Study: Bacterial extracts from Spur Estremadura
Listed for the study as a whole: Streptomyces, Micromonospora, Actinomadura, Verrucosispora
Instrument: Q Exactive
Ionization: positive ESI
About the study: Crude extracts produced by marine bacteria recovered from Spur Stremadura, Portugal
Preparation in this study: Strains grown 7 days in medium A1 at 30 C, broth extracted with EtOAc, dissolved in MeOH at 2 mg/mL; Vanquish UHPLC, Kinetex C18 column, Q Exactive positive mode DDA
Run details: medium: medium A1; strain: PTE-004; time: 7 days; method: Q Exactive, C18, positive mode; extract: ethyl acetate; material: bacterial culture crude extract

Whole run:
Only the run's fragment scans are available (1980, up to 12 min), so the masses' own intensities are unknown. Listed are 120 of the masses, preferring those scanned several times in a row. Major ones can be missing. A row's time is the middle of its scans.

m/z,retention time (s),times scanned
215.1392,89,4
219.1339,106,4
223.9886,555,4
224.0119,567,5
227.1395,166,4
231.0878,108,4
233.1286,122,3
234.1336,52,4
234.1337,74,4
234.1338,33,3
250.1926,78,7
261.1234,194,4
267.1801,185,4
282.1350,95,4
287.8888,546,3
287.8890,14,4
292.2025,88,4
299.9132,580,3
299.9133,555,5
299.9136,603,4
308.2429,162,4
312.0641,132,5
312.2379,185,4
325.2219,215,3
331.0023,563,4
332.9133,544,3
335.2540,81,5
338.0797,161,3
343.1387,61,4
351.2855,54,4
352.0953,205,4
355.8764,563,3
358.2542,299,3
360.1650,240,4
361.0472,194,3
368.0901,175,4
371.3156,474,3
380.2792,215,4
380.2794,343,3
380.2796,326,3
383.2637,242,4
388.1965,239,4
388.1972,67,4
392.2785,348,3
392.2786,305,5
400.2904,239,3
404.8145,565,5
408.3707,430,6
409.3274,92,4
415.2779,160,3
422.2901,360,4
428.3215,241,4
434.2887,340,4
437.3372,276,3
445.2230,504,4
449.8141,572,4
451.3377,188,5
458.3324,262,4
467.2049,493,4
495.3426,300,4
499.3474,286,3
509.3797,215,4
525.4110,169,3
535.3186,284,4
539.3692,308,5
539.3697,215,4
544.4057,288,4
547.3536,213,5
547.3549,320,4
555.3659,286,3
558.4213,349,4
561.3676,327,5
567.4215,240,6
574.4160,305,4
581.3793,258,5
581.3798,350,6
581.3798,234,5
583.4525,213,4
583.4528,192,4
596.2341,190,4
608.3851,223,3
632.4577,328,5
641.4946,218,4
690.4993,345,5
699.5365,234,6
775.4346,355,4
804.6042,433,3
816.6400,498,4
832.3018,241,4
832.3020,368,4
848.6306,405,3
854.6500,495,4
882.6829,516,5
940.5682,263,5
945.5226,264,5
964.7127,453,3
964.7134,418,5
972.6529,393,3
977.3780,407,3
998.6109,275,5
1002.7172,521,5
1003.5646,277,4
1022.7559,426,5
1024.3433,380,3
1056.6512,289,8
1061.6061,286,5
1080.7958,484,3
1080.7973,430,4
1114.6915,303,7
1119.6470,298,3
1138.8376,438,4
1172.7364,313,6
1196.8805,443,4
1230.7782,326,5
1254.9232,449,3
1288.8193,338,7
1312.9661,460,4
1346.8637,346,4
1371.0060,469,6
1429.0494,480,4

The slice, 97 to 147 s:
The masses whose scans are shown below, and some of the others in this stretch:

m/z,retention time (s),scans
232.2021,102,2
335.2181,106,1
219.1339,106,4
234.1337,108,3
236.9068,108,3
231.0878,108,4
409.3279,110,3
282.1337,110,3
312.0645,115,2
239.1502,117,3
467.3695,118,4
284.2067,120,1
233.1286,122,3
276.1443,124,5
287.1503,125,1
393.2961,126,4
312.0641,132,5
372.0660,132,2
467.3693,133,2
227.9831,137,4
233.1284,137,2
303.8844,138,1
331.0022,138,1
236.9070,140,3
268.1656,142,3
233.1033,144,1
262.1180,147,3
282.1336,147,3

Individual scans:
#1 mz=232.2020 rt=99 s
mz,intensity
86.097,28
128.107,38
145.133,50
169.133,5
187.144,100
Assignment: Likely formula C11H22N2O2 ([M+NH4]+, ion C11H26N3O2+). Likely class: Carboxylic acids and derivatives.
Annotated peaks:
- 187.144 = C9H19N2O2+ (loss of C2H7N)
- 169.133 = C9H17N2O+
- 145.133 = C7H17N2O+ (loss of C4H9NO)
- 128.107 = C7H14NO+ (loss of C4H12N2O)
- 86.097 = C5H12N+ (loss of C6H14N2O2)

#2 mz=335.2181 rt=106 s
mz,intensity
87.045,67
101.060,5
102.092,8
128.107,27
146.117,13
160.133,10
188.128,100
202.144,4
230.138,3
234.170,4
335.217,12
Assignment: Ion formula probably C15H31N2O6+.
Annotated peaks:
- 335.217 = precursor
- 202.144 = C10H20NO3+ (loss of C5H11NO3)
- 188.128 = C9H18NO3+ (loss of C6H13NO3)
- 160.133 = C8H18NO2+ (loss of C7H13NO4)
- 146.117 = C7H16NO2+ (loss of C8H15NO4)
- 128.107 = C7H14NO+
- 102.092 = C5H12NO+
- 101.060 = C5H9O2+
- 87.045 = C4H7O2+

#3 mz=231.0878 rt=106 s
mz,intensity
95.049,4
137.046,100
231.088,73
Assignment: Ion formula probably C11H11N4O2+.
Annotated peaks:
- 231.088 = precursor
- 137.046 = C5H5N4O+ (loss of C6H6O)

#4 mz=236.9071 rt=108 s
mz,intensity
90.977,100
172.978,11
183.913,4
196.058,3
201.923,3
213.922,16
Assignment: Reads as inorganic or metal-containing ion.

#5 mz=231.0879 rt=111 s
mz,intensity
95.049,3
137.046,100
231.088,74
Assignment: Ion formula probably C11H11N4O2+.
Annotated peaks:
- 231.088 = precursor
- 137.046 = C5H5N4O+ (loss of C6H6O)

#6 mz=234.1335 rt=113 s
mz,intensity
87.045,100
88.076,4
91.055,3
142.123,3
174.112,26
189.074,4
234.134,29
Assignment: [M+H]+ of C10H19NO5; best candidate, uncertain: 2-[2-acetyloxyethyl(2-hydroxyethyl)amino]ethyl acetate, CC(=O)OCCN(CCO)CCOC(C)=O. Likely class: Carboxylic acids and derivatives.
Annotated peaks:
- 234.134 = precursor
- 174.112 = C8H16NO3+ (loss of C2H4O2)
- 87.045 = C4H7O2+ (loss of C6H13NO3)
Candidates for C10H19NO5 [M+H]+, with the chance of each:
- 64% 2-[2-acetyloxyethyl(2-hydroxyethyl)amino]ethyl acetate, CC(=O)OCCN(CCO)CCOC(C)=O
- 36% something else

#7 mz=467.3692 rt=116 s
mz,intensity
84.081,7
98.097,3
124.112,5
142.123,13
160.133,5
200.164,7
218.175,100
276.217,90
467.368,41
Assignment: Ion formula probably C23H51N2O7+.
Annotated peaks:
- 467.368 = precursor
- 276.217 = C14H30NO4+ (loss of C9H21NO3)
- 218.175 = C11H24NO3+
- 200.164 = C11H22NO2+
- 160.133 = C8H18NO2+
- 142.123 = C8H16NO+
- 124.112 = C8H14N+
- 84.081 = C5H10N+

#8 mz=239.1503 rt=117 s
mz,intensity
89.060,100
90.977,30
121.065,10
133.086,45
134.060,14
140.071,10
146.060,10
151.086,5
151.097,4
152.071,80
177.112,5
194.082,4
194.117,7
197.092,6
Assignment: Ion formula probably C10H23O6+. Possibly formed in the source.
Annotated peaks:
- 177.112 = C8H17O4+ (loss of C2H6O2)
- 151.097 = C6H15O4+ (loss of C4H8O2)
- 133.086 = C6H13O3+ (loss of C4H10O3)
- 121.065 = C8H9O+
- 89.060 = C4H9O2+ (loss of C6H14O4)

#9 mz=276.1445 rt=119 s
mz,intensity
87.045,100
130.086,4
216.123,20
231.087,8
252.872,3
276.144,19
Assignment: Likely 2-[bis(2-acetyloxyethyl)amino]ethyl acetate, CC(=O)OCCN(CCOC(C)=O)CCOC(C)=O (C12H21NO6, [M+H]+). Likely class: Carboxylic acids and derivatives.
Annotated peaks:
- 276.144 = precursor
- 231.087 = C10H15O6+ (loss of C2H7N)
- 216.123 = C10H18NO4+ (loss of C2H4O2)
- 130.086 = C6H12NO2+ (loss of C6H10O4)
- 87.045 = C4H7O2+ (loss of C8H15NO4)
Candidates for C12H21NO6 [M+H]+, with the chance of each:
- 75% 2-[bis(2-acetyloxyethyl)amino]ethyl acetate, CC(=O)OCCN(CCOC(C)=O)CCOC(C)=O
- 25% something else

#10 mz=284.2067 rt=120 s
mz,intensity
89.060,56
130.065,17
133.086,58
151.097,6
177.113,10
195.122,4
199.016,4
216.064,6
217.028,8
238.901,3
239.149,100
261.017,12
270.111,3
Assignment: [M+NH4]+ of C12H26O6; best candidate, uncertain: 3,6,9,12,15-Pentaoxaheptadecan-1-ol, CCOCCOCCOCCOCCOCCO. Likely class: Organooxygen compounds.
Annotated peaks:
- 239.149 = C10H23O6+ (loss of C2H7N)
- 195.122 = C8H19O5+ (loss of C4H11NO)
- 151.097 = C6H15O4+ (loss of C6H15NO2)
- 133.086 = C6H13O3+
- 89.060 = C4H9O2+
Candidates for C12H26O6 [M+NH4]+, with the chance of each:
- 53% 3,6,9,12,15-Pentaoxaheptadecan-1-ol, CCOCCOCCOCCOCCOCCO
- 47% something else

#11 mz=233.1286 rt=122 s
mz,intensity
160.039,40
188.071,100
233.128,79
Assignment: Likely formula C13H16N2O2 ([M+H]+, ion C13H17N2O2+).
Annotated peaks:
- 233.128 = precursor
- 188.071 = C11H10NO2+ (loss of C2H7N)
- 160.039 = C9H6NO2+ (loss of C4H11N)
Candidates for C13H16N2O2 [M+H]+, with the chance of each:
- 48% 2-[3-(dimethylamino)propyl]isoindole-1,3-dione, CN(C)CCCN1C(=O)c2ccccc2C1=O
- 9% 2-[3-(ethylamino)propyl]isoindole-1,3-dione, CCNCCCN1C(=O)c2ccccc2C1=O
- 43% something else

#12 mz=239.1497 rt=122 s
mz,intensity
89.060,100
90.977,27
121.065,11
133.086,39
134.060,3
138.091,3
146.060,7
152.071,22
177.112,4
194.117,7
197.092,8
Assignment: The ion is C10H23O6+. Likely class: Organooxygen compounds. Possibly formed in the source.
Annotated peaks:
- 133.086 = C6H13O3+ (loss of C4H10O3)
- 121.065 = C8H9O+
- 89.060 = C4H9O2+ (loss of C6H14O4)

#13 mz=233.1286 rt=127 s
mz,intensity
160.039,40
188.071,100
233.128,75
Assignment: Likely formula C13H16N2O2 ([M+H]+, ion C13H17N2O2+).
Annotated peaks:
- 233.128 = precursor
- 188.071 = C11H10NO2+ (loss of C2H7N)
- 160.039 = C9H6NO2+ (loss of C4H11N)
Candidates for C13H16N2O2 [M+H]+, with the chance of each:
- 15% 2-[3-(dimethylamino)propyl]isoindole-1,3-dione, CN(C)CCCN1C(=O)c2ccccc2C1=O
- 85% something else

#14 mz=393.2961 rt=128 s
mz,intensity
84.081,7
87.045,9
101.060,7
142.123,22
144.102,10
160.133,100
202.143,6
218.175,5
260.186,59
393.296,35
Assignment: Tentative formulas, best first: C19H41N2O6+ 0.73. Under C19H41N2O6+: assigned product ions: 260.186 C13H26NO4+, 218.175 C11H24NO3+, 202.143 C10H20NO3+, 160.133 C8H18NO2+, 144.102 C7H14NO2+, 142.123 C8H16NO+, 101.060 C5H9O2+, 87.045 C4H7O2+, 84.081 C5H10N+. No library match.

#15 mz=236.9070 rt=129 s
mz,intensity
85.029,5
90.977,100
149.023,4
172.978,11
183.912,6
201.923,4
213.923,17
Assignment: Reads as inorganic or metal-containing ion.

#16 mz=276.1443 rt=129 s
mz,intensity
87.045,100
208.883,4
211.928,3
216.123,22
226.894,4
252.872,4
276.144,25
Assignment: Likely 2-[bis(2-acetyloxyethyl)amino]ethyl acetate, CC(=O)OCCN(CCOC(C)=O)CCOC(C)=O (C12H21NO6, [M+H]+). Likely class: Carboxylic acids and derivatives.
Annotated peaks:
- 276.144 = precursor
- 216.123 = C10H18NO4+ (loss of C2H4O2)
- 87.045 = C4H7O2+ (loss of C8H15NO4)
Candidates for C12H21NO6 [M+H]+, with the chance of each:
- 75% 2-[bis(2-acetyloxyethyl)amino]ethyl acetate, CC(=O)OCCN(CCOC(C)=O)CCOC(C)=O
- 25% something else

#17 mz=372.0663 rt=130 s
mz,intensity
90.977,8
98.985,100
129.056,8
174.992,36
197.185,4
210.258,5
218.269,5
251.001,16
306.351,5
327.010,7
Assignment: By mass alone: 129.056 C6H9O3+. Tentative formulas, best first: C9H20NNaO11P+ 0.25. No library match.

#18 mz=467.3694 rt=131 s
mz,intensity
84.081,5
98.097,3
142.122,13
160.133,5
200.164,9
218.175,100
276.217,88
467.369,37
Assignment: Ion formula probably C23H51N2O7+.
Annotated peaks:
- 467.369 = precursor
- 276.217 = C14H30NO4+ (loss of C9H21NO3)
- 218.175 = C11H24NO3+
- 200.164 = C11H22NO2+
- 160.133 = C8H18NO2+
- 142.122 = C8H16NO+
- 84.081 = C5H10N+

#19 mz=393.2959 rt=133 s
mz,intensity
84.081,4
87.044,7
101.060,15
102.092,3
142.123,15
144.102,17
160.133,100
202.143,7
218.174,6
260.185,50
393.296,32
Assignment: Tentative formulas, best first: C19H41N2O6+ 0.69. Under C19H41N2O6+: fragments: 260.185 C13H26NO4+, 218.174 C11H24NO3+, 202.143 C10H20NO3+, 160.133 C8H18NO2+, 144.102 C7H14NO2+, 142.123 C8H16NO+, 101.060 C5H9O2+, 87.044 C4H7O2+. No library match.

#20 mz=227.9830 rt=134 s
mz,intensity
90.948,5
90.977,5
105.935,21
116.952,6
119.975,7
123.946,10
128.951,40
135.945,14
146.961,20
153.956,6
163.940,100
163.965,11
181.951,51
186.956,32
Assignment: Reads as inorganic or metal-containing ion.

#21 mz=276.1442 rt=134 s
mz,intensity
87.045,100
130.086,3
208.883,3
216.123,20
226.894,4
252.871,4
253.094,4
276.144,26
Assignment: Likely 2-[bis(2-acetyloxyethyl)amino]ethyl acetate, CC(=O)OCCN(CCOC(C)=O)CCOC(C)=O (C12H21NO6, [M+H]+). Likely class: Carboxylic acids and derivatives.
Annotated peaks:
- 276.144 = precursor
- 216.123 = C10H18NO4+ (loss of C2H4O2)
- 87.045 = C4H7O2+ (loss of C8H15NO4)
Candidates for C12H21NO6 [M+H]+, with the chance of each:
- 75% 2-[bis(2-acetyloxyethyl)amino]ethyl acetate, CC(=O)OCCN(CCOC(C)=O)CCOC(C)=O
- 25% something else

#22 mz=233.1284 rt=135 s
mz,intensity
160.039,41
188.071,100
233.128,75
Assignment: Likely formula C13H16N2O2 ([M+H]+, ion C13H17N2O2+).
Annotated peaks:
- 233.128 = precursor
- 188.071 = C11H10NO2+ (loss of C2H7N)
- 160.039 = C9H6NO2+ (loss of C4H11N)
Candidates for C13H16N2O2 [M+H]+, with the chance of each:
- 15% 2-[3-(dimethylamino)propyl]isoindole-1,3-dione, CN(C)CCCN1C(=O)c2ccccc2C1=O
- 85% something else

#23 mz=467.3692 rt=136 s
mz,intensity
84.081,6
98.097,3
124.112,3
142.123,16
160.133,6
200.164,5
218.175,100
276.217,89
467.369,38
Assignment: Ion formula probably C23H51N2O7+.
Annotated peaks:
- 467.369 = precursor
- 276.217 = C14H30NO4+ (loss of C9H21NO3)
- 218.175 = C11H24NO3+
- 200.164 = C11H22NO2+
- 160.133 = C8H18NO2+
- 142.123 = C8H16NO+
- 84.081 = C5H10N+

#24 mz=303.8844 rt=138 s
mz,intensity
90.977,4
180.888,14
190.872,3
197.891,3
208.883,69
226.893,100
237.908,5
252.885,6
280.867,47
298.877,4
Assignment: Reads as inorganic or metal-containing ion.

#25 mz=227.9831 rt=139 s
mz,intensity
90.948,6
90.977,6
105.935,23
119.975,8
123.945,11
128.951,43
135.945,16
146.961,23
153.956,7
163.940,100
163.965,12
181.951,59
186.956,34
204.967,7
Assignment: Reads as inorganic or metal-containing ion.

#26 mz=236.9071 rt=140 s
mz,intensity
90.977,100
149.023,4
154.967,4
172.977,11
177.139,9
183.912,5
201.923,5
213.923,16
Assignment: Reads as inorganic or metal-containing ion.

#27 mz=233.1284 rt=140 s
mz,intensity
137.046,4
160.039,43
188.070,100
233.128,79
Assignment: Likely formula C13H16N2O2 ([M+H]+, ion C13H17N2O2+).
Annotated peaks:
- 233.128 = precursor
- 188.070 = C11H10NO2+ (loss of C2H7N)
- 160.039 = C9H6NO2+ (loss of C4H11N)
Candidates for C13H16N2O2 [M+H]+, with the chance of each:
- 11% 2-[3-(dimethylamino)propyl]isoindole-1,3-dione, CN(C)CCCN1C(=O)c2ccccc2C1=O
- 89% something else

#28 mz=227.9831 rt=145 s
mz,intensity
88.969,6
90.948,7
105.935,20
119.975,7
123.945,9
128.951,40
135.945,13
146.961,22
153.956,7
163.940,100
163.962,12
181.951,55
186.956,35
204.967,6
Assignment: Reads as inorganic or metal-containing ion.

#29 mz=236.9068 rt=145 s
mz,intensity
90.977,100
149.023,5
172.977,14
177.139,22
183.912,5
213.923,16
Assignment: Reads as inorganic or metal-containing ion.

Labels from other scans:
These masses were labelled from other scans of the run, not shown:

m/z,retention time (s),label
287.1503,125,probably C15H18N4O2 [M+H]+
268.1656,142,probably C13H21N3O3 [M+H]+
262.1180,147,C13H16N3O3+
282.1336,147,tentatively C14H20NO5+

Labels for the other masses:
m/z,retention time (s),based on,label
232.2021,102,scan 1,probably C11H22N2O2 [M+NH4]+
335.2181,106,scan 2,tentatively C15H31N2O6+
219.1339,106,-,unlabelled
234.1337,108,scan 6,"tentatively 2-[2-acetyloxyethyl(2-hydroxyethyl)amino]ethyl acetate, C10H19NO5 [M+H]+"
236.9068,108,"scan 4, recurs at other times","probably an inorganic or metal-containing ion (perhaps background, or a peak's tail)"
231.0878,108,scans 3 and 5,tentatively C11H11N4O2+
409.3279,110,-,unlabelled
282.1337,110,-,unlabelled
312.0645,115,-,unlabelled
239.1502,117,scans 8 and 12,tentatively C10H23O6+
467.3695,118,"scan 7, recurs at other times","tentatively C23H51N2O7+ (perhaps background, or a peak's tail)"
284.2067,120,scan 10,"tentatively 3,6,9,12,15-Pentaoxaheptadecan-1-ol, C12H26O6 [M+NH4]+, usually a lab contaminant"
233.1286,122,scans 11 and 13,probably C13H16N2O2 [M+H]+
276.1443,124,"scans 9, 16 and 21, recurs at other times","likely 2-[bis(2-acetyloxyethyl)amino]ethyl acetate, C12H21NO6 [M+H]+, usually a lab contaminant (perhaps background, or a peak's tail)"
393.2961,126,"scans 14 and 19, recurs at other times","unlabelled (perhaps background, or a peak's tail)"
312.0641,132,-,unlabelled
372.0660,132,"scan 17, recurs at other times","unlabelled (perhaps background, or a peak's tail)"
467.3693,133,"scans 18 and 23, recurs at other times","tentatively C23H51N2O7+ (perhaps background, or a peak's tail)"
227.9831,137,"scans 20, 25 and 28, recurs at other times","probably an inorganic or metal-containing ion (perhaps background, or a peak's tail)"
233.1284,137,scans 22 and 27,probably C13H16N2O2 [M+H]+
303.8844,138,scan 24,probably an inorganic or metal-containing ion
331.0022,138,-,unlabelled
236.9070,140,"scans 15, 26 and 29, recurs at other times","probably an inorganic or metal-containing ion (perhaps background, or a peak's tail)"
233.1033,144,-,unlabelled